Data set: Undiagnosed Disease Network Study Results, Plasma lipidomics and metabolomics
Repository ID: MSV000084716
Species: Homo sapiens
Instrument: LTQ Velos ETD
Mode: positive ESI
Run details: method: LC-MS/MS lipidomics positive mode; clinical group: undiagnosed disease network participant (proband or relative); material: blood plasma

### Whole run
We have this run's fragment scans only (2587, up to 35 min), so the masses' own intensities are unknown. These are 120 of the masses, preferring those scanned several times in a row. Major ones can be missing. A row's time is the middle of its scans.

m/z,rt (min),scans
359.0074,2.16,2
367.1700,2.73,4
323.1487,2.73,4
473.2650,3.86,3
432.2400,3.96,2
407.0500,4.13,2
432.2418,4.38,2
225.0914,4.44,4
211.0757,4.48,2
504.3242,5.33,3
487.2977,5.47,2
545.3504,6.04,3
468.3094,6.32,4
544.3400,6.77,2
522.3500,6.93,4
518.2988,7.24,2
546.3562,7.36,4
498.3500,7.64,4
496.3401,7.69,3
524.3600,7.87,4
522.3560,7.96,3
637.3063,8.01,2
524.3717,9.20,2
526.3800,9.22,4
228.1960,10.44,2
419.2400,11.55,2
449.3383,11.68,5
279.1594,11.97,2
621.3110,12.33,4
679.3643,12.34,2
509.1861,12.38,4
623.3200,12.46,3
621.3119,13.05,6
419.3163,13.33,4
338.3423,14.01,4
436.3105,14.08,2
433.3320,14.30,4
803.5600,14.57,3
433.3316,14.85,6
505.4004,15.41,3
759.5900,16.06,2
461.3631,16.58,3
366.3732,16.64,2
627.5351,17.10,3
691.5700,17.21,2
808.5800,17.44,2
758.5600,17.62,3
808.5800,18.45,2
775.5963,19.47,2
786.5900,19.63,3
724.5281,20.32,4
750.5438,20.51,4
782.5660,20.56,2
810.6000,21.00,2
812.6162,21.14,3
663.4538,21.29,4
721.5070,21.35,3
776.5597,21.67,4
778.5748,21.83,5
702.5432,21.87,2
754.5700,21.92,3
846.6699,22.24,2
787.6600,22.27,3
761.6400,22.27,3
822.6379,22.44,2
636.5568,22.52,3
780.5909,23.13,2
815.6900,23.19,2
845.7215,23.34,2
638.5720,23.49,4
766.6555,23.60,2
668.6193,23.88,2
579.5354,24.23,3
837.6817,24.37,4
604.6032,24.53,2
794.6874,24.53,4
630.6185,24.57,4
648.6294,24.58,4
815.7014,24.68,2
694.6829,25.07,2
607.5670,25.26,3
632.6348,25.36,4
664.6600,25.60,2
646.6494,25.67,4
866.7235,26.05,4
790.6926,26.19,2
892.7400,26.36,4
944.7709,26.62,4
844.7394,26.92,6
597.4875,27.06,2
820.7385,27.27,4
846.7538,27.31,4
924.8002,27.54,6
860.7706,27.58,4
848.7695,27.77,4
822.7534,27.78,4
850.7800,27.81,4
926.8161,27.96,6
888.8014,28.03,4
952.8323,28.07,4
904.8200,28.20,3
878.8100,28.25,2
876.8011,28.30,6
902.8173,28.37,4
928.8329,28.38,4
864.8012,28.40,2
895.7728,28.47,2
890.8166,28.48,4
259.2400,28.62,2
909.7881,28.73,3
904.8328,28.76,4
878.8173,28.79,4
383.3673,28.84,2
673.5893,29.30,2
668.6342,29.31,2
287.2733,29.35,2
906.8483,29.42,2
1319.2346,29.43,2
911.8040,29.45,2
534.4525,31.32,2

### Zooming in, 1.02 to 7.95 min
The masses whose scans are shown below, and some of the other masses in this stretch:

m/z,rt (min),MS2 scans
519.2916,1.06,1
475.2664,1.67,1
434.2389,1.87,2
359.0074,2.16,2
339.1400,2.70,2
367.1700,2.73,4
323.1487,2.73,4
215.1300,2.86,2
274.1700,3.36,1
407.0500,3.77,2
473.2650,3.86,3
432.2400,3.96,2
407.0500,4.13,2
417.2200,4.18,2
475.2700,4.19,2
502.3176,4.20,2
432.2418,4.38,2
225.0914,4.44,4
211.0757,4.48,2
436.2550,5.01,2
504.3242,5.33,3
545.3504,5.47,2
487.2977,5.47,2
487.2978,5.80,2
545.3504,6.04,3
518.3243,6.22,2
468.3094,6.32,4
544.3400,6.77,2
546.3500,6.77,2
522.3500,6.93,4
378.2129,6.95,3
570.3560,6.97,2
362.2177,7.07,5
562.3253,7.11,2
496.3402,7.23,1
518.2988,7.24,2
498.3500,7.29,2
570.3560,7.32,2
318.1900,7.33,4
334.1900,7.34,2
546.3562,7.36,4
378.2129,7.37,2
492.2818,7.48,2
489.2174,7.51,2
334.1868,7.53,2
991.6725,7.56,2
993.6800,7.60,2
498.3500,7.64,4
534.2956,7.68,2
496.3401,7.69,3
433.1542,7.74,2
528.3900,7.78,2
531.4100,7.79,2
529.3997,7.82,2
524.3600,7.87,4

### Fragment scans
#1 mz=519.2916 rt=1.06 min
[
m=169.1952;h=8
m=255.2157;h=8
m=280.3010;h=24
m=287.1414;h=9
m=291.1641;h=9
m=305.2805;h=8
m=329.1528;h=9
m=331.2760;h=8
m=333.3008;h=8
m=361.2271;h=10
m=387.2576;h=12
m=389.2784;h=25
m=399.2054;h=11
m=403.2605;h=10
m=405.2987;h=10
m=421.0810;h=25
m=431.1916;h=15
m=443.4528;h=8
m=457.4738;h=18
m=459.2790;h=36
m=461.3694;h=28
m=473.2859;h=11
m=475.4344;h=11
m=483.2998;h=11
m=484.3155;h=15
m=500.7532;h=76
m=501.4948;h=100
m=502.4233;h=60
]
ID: Neutral losses: CH2O2 to 473.2859. Fragments with one fitting formula: 169.1952 C12H25+. Formula: undetermined. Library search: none.

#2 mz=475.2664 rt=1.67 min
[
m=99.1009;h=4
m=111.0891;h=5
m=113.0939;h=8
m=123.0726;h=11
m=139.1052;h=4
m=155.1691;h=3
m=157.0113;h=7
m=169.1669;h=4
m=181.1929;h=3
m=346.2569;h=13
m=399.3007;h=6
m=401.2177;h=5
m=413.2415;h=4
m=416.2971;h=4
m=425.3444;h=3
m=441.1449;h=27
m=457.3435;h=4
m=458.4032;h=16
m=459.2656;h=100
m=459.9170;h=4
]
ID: Ion formula probably C25H40NaO7+. Much of the strong signal is not assigned to this ion.

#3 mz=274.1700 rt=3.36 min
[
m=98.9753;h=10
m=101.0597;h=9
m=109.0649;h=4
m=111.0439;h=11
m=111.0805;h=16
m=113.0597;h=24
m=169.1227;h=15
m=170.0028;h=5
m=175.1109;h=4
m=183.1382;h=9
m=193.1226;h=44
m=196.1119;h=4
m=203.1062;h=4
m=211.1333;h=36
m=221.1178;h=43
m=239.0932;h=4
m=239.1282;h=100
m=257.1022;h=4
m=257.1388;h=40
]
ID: Fragments with one fitting formula: 111.0805 C7H11O+. Formula: undetermined. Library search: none.

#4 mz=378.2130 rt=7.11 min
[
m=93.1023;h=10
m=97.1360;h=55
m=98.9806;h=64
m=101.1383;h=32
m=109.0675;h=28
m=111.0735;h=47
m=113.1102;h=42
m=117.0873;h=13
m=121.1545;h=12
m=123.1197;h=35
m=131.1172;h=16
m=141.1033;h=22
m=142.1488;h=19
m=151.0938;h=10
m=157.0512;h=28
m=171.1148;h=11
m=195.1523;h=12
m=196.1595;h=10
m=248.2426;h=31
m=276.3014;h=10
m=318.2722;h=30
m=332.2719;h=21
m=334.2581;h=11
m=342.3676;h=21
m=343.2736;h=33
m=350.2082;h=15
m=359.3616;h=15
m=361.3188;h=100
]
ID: Ion formula probably C17H32NO8+. A better scan would help confirm this.

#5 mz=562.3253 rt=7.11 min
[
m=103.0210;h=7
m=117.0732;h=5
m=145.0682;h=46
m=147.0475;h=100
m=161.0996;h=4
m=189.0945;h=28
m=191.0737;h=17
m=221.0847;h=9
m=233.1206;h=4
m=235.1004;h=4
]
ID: Tentative formulas, best first: C24H52NO11S+, score 0.11. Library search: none.

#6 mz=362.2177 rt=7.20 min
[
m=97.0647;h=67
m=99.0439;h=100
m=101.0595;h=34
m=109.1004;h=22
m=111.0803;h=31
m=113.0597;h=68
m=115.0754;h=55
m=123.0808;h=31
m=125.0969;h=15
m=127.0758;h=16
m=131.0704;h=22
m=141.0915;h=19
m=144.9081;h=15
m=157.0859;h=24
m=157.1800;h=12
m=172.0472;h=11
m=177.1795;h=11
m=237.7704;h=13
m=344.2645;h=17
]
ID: C17H32NO7+; most likely C17H28O7 as [M+NH4]+. No structure assigned.
Assigned peaks: 157.0859: C8H13O3+ | 141.0915: C8H13O2+ | 131.0704: C6H11O3+ | 127.0758: C7H11O2+ | 125.0969: C8H13O+ | 123.0808: C8H11O+ | 115.0754: C6H11O2+ | 113.0597: C6H9O2+ | 111.0803: C7H11O+ | 109.1004: C8H13+ | 101.0595: C5H9O2+ | 99.0439: C5H7O2+ | 97.0647: C6H9O+

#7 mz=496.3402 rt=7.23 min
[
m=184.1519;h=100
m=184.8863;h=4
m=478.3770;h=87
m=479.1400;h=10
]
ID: Ion formula probably C24H51NO7P+. Much of the strong signal is not assigned to this ion.

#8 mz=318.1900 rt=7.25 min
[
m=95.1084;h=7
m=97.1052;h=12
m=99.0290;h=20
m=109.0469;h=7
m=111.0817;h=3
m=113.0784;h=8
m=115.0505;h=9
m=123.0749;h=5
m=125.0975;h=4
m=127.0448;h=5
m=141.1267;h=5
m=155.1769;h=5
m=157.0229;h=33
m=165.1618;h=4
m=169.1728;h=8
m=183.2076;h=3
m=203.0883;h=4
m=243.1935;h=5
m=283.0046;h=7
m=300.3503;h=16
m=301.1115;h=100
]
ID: The ion is C15H28NO6+. A better scan would help confirm this. Much of the strong signal is not assigned to this ion.

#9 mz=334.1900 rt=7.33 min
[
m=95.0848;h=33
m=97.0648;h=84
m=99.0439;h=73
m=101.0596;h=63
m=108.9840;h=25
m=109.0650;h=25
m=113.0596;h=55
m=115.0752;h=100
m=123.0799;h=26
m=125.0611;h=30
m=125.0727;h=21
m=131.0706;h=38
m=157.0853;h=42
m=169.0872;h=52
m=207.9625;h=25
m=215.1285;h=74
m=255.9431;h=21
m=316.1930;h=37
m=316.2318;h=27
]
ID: Fragments with one fitting formula: 131.0706 C6H11O3+, 115.0752 C6H11O2+, 113.0596 C6H9O2+, 109.0650 C7H9O+, 101.0596 C5H9O2+, 99.0439 C5H7O2+, 97.0648 C6H9O+. Formula: undetermined. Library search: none.

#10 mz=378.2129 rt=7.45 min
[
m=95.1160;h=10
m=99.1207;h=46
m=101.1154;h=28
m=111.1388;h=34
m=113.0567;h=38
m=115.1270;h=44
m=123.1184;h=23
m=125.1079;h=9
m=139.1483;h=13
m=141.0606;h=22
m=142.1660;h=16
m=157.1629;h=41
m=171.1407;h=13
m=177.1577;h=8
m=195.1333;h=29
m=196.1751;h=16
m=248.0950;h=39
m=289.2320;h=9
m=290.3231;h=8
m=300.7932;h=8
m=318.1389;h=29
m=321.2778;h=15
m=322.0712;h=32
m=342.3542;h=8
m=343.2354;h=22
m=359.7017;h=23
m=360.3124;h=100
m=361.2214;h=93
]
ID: Fragments with one fitting formula: 139.1483 C10H19+, 125.1079 C7H13N2+. Formula: undetermined. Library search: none.

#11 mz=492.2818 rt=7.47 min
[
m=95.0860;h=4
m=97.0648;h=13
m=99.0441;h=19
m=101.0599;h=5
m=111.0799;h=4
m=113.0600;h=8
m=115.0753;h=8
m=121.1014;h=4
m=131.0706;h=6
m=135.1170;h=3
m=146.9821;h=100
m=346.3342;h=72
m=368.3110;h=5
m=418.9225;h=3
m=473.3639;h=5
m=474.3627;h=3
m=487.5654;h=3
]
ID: The ion is C23H42NO10+. A better scan would help confirm this.

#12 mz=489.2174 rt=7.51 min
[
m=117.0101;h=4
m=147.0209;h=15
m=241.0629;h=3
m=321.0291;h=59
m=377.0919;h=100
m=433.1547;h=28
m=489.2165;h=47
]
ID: Neutral losses: C4H8 to 433.1547. Tentative formulas, best first: C23H39O7P2+, score 0.14. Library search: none.

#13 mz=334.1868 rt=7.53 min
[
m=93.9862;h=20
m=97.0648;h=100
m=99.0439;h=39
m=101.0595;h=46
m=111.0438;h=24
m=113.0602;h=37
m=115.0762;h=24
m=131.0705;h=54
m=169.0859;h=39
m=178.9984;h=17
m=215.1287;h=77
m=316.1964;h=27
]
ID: Ion formula probably C15H28NO7+. A better scan would help confirm this.
Assigned peaks: 215.1287: C11H19O4+ (C4H9NO3 lost) | 169.0859: C9H13O3+ (C6H15NO4 lost) | 131.0705: C6H11O3+ | 115.0762: C6H11O2+ | 113.0602: C6H9O2+ | 111.0438: C6H7O2+ | 101.0595: C5H9O2+ | 99.0439: C5H7O2+ | 97.0648: C6H9O+

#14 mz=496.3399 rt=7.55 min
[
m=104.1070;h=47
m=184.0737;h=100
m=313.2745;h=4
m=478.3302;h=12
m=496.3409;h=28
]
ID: lysophosphatidylcholine; LPC 16:0; C24H50NO7P; [M+H]+.
Assigned peaks: 496.3409: C24H51NO7P+ (precursor) | 478.3302: C24H49NO6P+ (H2O lost) | 184.0737: C5H15NO4P+ | 104.1070: C5H14NO+

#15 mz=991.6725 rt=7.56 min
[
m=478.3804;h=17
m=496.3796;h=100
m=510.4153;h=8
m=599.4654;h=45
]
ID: The ion is C48H101N2O14P2+. A better scan would help confirm this.
Assigned peaks: 510.4153: C30H56NO5+ | 496.3796: C32H50NO3+

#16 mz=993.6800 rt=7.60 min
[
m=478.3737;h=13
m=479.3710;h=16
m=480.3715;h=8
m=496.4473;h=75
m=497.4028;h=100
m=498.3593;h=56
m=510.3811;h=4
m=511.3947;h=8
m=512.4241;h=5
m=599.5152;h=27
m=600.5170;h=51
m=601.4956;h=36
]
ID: Ion formula probably C48H101N2O14P2+. The selected precursor is its M+2 isotope peak.

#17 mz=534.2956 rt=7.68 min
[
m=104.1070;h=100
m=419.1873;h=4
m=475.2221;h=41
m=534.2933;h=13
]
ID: Appears at about the same time as scan 14, and the two masses fit one molecule, C24H50NO7P, as [M+H]+ there and [M+K]+ here. Tentatively the lipid LPC 16:0 (C24H50NO7P, [M+K]+).
Assigned peaks: 534.2933: C24H50KNO7P+ (precursor) | 475.2221: C21H41KO7P+ (C3H9N lost) | 104.1070: C5H14NO+

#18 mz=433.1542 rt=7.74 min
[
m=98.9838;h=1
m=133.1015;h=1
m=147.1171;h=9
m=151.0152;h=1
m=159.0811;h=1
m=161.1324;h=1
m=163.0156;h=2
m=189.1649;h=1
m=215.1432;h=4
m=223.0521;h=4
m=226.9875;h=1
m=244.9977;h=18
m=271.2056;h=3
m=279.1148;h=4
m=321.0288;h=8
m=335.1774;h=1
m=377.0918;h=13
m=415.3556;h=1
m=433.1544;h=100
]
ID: Neutral losses: C4H8 to 377.0918. Fragments with one fitting formula: 147.1171 C11H15+. Tentative formulas, best first: C24H27NaO4P+, score 0.31. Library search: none.

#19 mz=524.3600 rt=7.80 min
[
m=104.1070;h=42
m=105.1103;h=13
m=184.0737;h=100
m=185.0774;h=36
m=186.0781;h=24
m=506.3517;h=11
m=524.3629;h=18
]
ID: Ion formula probably C26H53NO7P+. The selected precursor is its M+2 isotope peak.

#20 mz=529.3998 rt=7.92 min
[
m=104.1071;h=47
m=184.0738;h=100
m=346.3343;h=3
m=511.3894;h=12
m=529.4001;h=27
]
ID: Neutral losses: H2O to 511.3894. Tentative formulas, best first: C32H53N2O4+, score 0.82; C25H58N2O7P+, score 0.15. The first would be C32H52N2O4 as [M+H]+. If C32H53N2O4+: peaks explained: 511.3894 C32H51N2O3+, 104.1071 C5H14NO+. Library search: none.

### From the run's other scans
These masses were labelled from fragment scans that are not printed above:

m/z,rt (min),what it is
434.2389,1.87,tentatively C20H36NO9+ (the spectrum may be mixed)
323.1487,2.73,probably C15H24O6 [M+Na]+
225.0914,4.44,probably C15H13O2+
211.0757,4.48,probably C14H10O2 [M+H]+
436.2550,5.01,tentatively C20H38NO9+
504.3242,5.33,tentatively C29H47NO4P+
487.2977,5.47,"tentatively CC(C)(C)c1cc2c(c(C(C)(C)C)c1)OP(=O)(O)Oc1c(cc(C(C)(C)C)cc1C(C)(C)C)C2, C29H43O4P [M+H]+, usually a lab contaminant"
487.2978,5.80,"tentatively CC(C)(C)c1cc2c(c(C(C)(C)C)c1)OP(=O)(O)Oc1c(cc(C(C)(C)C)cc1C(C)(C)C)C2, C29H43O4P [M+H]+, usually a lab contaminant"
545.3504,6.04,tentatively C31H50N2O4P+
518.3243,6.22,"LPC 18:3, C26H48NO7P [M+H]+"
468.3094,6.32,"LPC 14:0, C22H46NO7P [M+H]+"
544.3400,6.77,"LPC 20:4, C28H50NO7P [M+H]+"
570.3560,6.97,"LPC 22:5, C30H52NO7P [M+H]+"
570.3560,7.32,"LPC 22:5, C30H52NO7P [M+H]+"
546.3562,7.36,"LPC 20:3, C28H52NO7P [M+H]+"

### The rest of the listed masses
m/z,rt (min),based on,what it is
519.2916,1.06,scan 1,unlabelled
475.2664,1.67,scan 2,tentatively C25H40NaO7+ (the spectrum may be mixed)
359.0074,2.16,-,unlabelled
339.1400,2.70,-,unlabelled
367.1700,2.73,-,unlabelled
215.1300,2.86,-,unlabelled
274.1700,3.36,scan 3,unlabelled
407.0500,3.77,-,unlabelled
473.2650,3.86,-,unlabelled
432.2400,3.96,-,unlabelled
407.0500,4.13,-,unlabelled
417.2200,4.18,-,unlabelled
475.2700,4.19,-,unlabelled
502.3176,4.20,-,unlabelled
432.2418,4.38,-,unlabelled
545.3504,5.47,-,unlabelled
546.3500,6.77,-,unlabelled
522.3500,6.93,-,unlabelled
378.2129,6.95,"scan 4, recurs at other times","tentatively C17H32NO8+ (perhaps background, or a peak's tail)"
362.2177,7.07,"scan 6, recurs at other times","probably C17H28O7 [M+NH4]+ (perhaps background, or a peak's tail)"
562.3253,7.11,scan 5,unlabelled
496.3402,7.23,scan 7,tentatively C24H51NO7P+ (the spectrum may be mixed)
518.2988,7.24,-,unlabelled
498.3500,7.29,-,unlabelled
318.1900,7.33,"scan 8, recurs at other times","probably C15H28NO6+ (the spectrum may be mixed) (perhaps background, or a peak's tail)"
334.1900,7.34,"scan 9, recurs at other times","unlabelled (perhaps background, or a peak's tail)"
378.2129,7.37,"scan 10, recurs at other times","unlabelled (perhaps background, or a peak's tail)"
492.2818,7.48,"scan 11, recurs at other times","probably C23H42NO10+ (perhaps background, or a peak's tail)"
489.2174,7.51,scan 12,unlabelled
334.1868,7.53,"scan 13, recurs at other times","tentatively C15H28NO7+ (perhaps background, or a peak's tail)"
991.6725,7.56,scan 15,probably C48H101N2O14P2+
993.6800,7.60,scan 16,perhaps an isotope peak of C48H101N2O14P2+
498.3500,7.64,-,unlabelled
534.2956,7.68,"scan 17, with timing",probably [M+K]+ of the molecule that gives 496.3401 (LPC 16:0)
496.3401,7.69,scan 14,"LPC 16:0, C24H50NO7P [M+H]+"
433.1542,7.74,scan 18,unlabelled
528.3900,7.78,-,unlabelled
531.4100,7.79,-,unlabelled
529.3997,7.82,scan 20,unlabelled
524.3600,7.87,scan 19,perhaps an isotope peak of C26H53NO7P+

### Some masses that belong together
- At 7.69 min, 2 masses probably come from one molecule, LPC 16:0 (C24H50NO7P): 496.3401 [M+H]+ and 534.2956 [M+K]+.